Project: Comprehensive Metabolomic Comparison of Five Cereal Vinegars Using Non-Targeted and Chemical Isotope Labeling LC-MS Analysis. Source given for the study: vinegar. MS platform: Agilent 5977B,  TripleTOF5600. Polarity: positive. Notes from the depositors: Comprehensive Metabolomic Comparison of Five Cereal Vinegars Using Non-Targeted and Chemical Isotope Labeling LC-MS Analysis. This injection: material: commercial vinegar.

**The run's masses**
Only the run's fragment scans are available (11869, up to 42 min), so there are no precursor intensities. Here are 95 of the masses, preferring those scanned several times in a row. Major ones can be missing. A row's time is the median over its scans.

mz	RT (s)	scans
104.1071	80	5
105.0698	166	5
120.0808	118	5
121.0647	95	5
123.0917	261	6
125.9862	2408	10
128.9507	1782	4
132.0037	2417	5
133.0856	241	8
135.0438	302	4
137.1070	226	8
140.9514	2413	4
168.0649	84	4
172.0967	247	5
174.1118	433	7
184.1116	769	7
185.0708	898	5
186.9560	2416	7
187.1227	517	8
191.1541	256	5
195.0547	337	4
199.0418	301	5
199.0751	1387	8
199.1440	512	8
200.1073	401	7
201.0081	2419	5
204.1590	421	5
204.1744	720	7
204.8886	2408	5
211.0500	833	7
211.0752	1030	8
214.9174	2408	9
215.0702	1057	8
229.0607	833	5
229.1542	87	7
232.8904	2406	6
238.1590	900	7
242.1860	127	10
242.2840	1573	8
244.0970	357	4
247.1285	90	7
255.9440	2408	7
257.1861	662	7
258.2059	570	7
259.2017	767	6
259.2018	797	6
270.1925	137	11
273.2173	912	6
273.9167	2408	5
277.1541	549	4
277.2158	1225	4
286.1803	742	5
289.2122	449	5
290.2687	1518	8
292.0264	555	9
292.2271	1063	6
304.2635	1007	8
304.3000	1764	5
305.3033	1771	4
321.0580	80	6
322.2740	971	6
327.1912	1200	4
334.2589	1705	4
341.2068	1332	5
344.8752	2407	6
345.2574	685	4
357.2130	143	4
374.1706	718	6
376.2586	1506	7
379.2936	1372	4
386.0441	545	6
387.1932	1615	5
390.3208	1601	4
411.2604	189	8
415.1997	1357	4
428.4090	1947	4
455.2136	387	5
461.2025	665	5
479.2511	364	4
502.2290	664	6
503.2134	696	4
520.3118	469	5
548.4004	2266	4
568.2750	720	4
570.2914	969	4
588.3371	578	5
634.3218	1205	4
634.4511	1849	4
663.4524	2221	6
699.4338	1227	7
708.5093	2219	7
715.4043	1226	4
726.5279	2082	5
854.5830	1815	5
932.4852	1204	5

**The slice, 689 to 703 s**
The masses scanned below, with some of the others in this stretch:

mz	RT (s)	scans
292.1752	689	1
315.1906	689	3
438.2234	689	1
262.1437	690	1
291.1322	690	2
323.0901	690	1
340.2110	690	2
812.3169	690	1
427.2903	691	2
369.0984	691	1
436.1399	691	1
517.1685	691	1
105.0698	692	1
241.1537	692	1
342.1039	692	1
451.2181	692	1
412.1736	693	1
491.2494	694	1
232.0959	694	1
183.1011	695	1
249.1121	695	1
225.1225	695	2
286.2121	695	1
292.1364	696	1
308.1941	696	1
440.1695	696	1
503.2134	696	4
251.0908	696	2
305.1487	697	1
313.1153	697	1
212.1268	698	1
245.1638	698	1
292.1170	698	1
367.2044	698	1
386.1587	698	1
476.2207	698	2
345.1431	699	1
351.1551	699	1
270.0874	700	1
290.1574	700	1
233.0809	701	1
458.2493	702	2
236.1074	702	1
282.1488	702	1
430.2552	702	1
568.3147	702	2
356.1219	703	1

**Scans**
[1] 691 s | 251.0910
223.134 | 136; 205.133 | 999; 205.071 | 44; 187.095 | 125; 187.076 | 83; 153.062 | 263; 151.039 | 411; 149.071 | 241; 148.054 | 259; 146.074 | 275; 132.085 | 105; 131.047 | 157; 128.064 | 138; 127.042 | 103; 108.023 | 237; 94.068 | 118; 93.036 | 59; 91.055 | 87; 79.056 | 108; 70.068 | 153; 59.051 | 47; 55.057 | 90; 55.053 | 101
Tentative composition C13H15O5+. Much of the strong signal is not assigned to this ion.

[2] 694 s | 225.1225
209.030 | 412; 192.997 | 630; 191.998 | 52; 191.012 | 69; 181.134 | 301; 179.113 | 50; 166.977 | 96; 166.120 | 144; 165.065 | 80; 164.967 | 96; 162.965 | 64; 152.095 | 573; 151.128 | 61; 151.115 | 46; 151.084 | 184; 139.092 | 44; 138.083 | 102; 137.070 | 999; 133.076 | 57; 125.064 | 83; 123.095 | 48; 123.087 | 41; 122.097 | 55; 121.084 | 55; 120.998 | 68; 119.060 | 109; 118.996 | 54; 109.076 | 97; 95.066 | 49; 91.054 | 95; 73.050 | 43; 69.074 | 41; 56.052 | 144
C11H17N2O3+; most likely C11H16N2O3 as [M+H]+. No structure assigned.
Peak formulas, by exact mass: 181.134 = C10H17N2O+ (CO2 lost); 165.065 = C8H9N2O2+ (C3H8O lost); 137.070 = C7H9N2O+ (C4H8O2 lost); 133.076 = C8H9N2+ (C3H8O3 lost); 122.097 = C8H12N+; 119.060 = C7H7N2+; 109.076 = C6H9N2+; 91.054 = C7H7+

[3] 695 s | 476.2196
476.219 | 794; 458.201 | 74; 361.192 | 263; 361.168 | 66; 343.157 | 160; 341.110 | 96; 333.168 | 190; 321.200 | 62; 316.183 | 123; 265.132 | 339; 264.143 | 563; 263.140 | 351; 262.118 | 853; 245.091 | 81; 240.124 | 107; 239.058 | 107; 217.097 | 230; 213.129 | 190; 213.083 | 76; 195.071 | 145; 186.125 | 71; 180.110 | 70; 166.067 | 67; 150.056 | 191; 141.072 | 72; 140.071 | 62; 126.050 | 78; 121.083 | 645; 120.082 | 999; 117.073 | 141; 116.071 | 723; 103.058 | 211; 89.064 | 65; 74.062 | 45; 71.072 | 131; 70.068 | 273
By mass alone: 120.082 C8H10N+, 116.071 C5H10NO2+. Possible markers: 120.082 (phenylalanine immonium).

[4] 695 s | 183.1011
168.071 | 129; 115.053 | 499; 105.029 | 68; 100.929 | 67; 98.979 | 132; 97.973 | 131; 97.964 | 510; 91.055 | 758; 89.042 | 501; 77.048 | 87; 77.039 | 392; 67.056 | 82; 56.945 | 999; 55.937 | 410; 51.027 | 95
By mass alone: 91.055 C7H7+, 77.039 C6H5+. Possible markers: 91.055 (benzyl or tropylium).

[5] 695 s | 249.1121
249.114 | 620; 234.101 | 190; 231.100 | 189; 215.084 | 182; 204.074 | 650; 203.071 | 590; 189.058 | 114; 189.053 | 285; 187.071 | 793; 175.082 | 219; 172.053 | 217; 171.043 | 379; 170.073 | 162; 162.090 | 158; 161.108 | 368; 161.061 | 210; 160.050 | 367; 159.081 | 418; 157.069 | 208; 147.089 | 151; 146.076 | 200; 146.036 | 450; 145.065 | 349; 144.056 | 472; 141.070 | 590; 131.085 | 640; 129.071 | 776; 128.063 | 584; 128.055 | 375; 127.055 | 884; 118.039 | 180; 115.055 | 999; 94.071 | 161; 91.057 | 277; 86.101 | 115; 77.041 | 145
C14H17O4+; most likely C14H16O4 as [M+H]+. No structure assigned.
Peak formulas, by exact mass: 249.114 = C14H17O4+ (precursor); 203.071 = C12H11O3+ (C2H6O lost); 161.061 = C10H9O2+ (C4H8O2 lost); 159.081 = C11H11O+ (C3H6O3 lost); 145.065 = C10H9O+; 141.070 = C11H9+; 131.085 = C10H11+; 129.071 = C10H9+; 127.055 = C10H7+; 115.055 = C9H7+

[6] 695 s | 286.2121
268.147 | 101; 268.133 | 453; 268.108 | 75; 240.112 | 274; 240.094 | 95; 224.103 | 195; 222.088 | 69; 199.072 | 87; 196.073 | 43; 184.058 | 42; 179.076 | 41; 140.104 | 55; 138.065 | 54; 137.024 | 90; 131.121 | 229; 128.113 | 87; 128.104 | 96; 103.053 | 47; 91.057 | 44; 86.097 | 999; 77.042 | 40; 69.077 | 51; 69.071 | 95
By mass alone: 86.097 C5H12N+, 69.071 C5H9+. Possible markers: 86.097 (leucine or isoleucine immonium).

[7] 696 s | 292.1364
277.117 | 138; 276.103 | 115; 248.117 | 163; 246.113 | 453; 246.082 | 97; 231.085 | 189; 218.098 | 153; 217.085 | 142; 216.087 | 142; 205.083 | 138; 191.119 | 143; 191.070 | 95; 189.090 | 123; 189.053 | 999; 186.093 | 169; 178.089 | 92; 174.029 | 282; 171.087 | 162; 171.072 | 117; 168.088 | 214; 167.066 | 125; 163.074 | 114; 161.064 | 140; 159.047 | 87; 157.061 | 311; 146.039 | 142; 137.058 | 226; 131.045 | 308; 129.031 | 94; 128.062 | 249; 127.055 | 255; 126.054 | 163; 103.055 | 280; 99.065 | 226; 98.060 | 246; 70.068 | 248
By mass alone: 171.087 C6H11N4O2+, 127.055 C10H7+, 103.055 C8H7+.

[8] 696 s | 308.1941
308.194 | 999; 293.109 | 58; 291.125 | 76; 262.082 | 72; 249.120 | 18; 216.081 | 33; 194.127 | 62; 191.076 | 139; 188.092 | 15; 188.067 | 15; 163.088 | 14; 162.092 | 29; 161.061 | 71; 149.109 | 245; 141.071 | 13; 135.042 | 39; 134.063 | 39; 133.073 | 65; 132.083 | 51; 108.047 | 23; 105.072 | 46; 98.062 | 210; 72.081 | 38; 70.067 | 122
By mass alone: 72.081 C4H10N+.

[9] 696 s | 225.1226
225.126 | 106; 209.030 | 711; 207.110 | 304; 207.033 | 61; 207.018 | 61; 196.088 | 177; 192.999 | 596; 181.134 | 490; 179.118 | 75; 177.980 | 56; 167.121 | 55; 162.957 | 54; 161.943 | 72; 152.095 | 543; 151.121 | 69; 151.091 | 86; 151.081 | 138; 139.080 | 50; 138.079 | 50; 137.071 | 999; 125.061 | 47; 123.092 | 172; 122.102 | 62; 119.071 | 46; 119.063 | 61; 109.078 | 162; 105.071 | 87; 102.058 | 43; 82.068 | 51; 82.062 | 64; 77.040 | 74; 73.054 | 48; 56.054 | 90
C11H17N2O3+; most likely C11H16N2O3 as [M+H]+. No structure assigned.
Peak formulas, by exact mass: 225.126 = C11H17N2O3+ (precursor); 181.134 = C10H17N2O+ (CO2 lost); 179.118 = C10H15N2O+ (CH2O2 lost); 137.071 = C7H9N2O+ (C4H8O2 lost); 123.092 = C7H11N2+; 119.071 = C5H11O3+

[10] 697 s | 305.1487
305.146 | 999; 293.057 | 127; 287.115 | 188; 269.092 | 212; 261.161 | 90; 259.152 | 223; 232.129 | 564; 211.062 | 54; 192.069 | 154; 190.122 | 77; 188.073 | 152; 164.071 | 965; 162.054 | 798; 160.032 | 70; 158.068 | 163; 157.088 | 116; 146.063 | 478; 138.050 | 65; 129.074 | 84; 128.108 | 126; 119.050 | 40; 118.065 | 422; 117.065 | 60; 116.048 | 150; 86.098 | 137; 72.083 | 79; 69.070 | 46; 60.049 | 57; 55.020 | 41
By mass alone: 128.108 C7H14NO+, 118.065 C8H8N+, 117.065 C4H9N2O2+.

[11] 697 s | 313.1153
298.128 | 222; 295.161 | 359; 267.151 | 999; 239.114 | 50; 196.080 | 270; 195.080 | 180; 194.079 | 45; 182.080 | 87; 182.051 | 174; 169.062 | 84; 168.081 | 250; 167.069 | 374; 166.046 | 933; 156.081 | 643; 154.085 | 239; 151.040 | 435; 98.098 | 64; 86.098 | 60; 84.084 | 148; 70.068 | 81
By mass alone: 156.081 C11H10N+, 98.098 C6H12N+, 86.098 C5H12N+.

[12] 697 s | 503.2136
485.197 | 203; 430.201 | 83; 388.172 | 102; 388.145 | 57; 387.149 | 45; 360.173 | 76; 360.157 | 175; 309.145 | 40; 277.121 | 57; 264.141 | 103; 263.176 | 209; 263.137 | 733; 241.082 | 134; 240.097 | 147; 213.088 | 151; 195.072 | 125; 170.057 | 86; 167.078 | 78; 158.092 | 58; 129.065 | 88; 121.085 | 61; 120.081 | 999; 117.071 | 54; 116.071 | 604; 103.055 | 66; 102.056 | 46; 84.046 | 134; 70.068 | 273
C24H31N4O8+; most likely C24H30N4O8 as [M+H]+. No structure assigned.
Peak formulas, by exact mass: 430.201 = C22H28N3O6+ (C2H3NO2 lost); 388.172 = C16H26N3O8+; 387.149 = C15H23N4O8+; 360.173 = C22H22N3O2+; 360.157 = C18H22N3O5+; 309.145 = C15H21N2O5+; 263.176 = C15H23N2O2+; 241.082 = C10H13N2O5+; 240.097 = C10H14N3O4+; 213.088 = C9H13N2O4+; 195.072 = C4H11N4O5+; 158.092 = C6H12N3O2+; 129.065 = C5H9N2O2+; 120.081 = C8H10N+; 117.071 = C9H9+; 116.071 = C5H10NO2+; 103.055 = C8H7+; 102.056 = C4H8NO2+
Structure candidates, most likely first: O=C(O)CCC(NC(=O)C1CCC(=O)N1)C(=O)NC(Cc1ccccc1)C(=O)N1CCCC1C(=O)O as [M+H]+ (in silico): 0.14; NC(CCC(=O)O)C(=O)NC(CCC(=O)O)C(=O)NC(Cc1ccccc1)C(=O)N1CCCC1C(=O)O as [M+H-H2O]+ (in silico): 0.04; something else: 0.82

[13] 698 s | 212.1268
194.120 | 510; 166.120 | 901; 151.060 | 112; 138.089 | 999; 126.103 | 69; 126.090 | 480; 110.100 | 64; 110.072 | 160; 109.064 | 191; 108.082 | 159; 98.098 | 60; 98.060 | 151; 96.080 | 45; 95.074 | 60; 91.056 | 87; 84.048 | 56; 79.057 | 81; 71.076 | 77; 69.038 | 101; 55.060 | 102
C11H18NO3+; most likely C11H17NO3 as [M+H]+. No structure assigned.

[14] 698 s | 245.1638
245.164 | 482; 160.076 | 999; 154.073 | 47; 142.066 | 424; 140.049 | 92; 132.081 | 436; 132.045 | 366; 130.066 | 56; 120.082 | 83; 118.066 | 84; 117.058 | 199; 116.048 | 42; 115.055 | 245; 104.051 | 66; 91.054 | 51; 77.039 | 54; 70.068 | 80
C15H21N2O+; most likely C15H20N2O as [M+H]+. No structure assigned.
Peak formulas, by exact mass: 245.164 = C15H21N2O+ (precursor); 160.076 = C10H10NO+ (C5H11N lost); 142.066 = C10H8N+; 132.081 = C9H10N+; 132.045 = C8H6NO+; 130.066 = C9H8N+; 118.066 = C8H8N+; 115.055 = C9H7+; 104.051 = C7H6N+; 91.054 = C7H7+; 77.039 = C6H5+
Structure candidates for C15H20N2O [M+H]+, most likely first: 2'-(2-methylpropyl)spiro[1H-indole-3,3'-pyrrolidine]-2-one, CC(C)CC1NCCC12C(=O)Nc1ccccc12 (in silico): 0.08; 2'-tert-butylspiro[1H-indole-3,3'-pyrrolidine]-2-one, CC(C)(C)C1NCCC12C(=O)Nc1ccccc12: 0.06; something else: 0.86

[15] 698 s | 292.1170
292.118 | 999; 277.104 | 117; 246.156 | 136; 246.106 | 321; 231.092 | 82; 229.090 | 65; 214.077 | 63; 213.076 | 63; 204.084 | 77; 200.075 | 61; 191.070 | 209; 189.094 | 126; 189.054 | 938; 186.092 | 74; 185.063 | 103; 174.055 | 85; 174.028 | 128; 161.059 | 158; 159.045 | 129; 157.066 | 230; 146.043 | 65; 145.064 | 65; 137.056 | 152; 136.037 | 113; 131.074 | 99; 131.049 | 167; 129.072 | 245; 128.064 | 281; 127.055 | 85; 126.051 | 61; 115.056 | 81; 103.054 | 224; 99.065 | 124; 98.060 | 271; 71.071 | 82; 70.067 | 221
C15H18NO5+; most likely C15H17NO5 as [M+H]+. No structure assigned.
Peak formulas, by exact mass: 292.118 = C15H18NO5+ (precursor); 213.076 = C10H13O5+ (C5H5N lost); 191.070 = C11H11O3+; 189.054 = C11H9O3+; 186.092 = C12H12NO+; 174.055 = C10H8NO2+; 161.059 = C10H9O2+; 159.045 = C10H7O2+; 145.064 = C10H9O+; 131.049 = C9H7O+; 127.055 = C10H7+; 115.056 = C9H7+; 103.054 = C8H7+; 98.060 = C5H8NO+

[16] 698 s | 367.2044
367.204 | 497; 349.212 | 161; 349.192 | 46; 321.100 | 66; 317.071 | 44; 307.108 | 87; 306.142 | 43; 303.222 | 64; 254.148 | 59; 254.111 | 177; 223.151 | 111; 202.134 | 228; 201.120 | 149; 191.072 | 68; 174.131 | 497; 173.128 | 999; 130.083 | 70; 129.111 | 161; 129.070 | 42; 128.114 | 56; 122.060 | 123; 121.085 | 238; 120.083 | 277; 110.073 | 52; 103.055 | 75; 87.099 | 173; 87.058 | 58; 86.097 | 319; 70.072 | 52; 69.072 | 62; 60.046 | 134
By mass alone: 121.085 C5H13O3+, 103.055 C8H7+, 86.097 C5H12N+. Possible markers: 86.097 (leucine or isoleucine immonium). Ranked ion formulas (unconfirmed): C19H31N2O3S+, score 0.41.

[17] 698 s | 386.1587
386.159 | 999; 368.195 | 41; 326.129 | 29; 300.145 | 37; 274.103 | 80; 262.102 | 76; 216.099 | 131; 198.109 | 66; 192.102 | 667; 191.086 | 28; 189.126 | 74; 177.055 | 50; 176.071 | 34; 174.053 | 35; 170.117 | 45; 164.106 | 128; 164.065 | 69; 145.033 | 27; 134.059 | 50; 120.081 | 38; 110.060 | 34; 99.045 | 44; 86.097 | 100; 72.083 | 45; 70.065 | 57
By mass alone: 120.081 C8H10N+, 99.045 C5H7O2+, 86.097 C5H12N+, 70.065 C4H8N+. Possible markers: 86.097 (leucine or isoleucine immonium).

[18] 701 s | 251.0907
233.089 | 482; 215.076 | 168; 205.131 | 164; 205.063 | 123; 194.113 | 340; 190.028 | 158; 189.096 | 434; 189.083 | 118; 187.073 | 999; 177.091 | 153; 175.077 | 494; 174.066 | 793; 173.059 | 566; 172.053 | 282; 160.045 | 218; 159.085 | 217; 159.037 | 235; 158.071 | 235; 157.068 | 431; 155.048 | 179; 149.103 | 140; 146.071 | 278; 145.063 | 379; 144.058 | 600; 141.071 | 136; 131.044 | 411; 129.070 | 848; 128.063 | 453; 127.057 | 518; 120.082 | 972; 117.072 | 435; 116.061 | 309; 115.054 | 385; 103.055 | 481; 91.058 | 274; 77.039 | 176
Losses from the precursor: C2H2O3 to 177.091. By mass alone: 141.071 C11H9+, 129.070 C10H9+, 115.054 C9H7+, 103.055 C8H7+, 77.039 C6H5+.

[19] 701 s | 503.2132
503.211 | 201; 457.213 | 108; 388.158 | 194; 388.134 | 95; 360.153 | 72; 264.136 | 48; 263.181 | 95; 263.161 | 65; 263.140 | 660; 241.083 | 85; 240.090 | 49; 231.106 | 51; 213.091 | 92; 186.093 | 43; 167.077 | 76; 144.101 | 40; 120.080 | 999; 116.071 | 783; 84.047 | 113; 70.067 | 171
C24H31N4O8+; most likely C24H30N4O8 as [M+H]+. No structure assigned. Class: Polypeptides.
Peak formulas, by exact mass: 503.211 = C24H31N4O8+ (precursor); 263.181 = C20H23+; 263.161 = C11H23N2O5+; 263.140 = C14H19N2O3+; 241.083 = C10H13N2O5+; 213.091 = C14H13O2+; 144.101 = C7H14NO2+; 120.080 = C8H10N+; 116.071 = C5H10NO2+
Structure candidates, most likely first: O=C(O)CCC(NC(=O)C1CCC(=O)N1)C(=O)NC(Cc1ccccc1)C(=O)N1CCCC1C(=O)O as [M+H]+ (in silico): 0.14; NC(CCC(=O)O)C(=O)NC(CCC(=O)O)C(=O)NC(Cc1ccccc1)C(=O)N1CCCC1C(=O)O as [M+H-H2O]+ (in silico): 0.04; something else: 0.82

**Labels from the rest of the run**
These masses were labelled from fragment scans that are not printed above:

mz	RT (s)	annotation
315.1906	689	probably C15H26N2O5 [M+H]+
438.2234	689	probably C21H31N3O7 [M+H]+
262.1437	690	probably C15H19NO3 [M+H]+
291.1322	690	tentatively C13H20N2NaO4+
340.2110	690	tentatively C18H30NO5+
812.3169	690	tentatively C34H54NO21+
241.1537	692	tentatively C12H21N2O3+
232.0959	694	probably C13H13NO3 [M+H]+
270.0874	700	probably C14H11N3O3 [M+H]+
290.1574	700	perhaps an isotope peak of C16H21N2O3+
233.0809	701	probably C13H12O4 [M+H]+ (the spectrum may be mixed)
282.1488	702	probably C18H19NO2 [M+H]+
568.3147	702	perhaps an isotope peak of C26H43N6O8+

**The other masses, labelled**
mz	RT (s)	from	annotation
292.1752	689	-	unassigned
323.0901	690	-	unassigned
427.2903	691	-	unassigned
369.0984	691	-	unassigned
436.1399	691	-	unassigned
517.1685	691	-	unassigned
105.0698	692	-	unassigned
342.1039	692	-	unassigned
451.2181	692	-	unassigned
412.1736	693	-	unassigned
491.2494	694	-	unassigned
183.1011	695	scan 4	unassigned
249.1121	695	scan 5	probably C14H16O4 [M+H]+
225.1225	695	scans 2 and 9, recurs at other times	probably C11H16N2O3 [M+H]+ (perhaps background, or a peak's tail)
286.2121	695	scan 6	unassigned
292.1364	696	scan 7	unassigned
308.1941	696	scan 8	unassigned
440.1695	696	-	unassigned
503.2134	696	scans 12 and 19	probably C24H30N4O8 [M+H]+
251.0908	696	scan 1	tentatively C13H15O5+ (the spectrum may be mixed)
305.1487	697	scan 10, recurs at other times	unassigned (perhaps background, or a peak's tail)
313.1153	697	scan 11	unassigned
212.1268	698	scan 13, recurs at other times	probably C11H17NO3 [M+H]+ (perhaps background, or a peak's tail)
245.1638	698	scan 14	probably C15H20N2O [M+H]+
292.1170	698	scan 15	probably C15H17NO5 [M+H]+
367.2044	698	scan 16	unassigned
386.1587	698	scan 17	unassigned
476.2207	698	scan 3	unassigned
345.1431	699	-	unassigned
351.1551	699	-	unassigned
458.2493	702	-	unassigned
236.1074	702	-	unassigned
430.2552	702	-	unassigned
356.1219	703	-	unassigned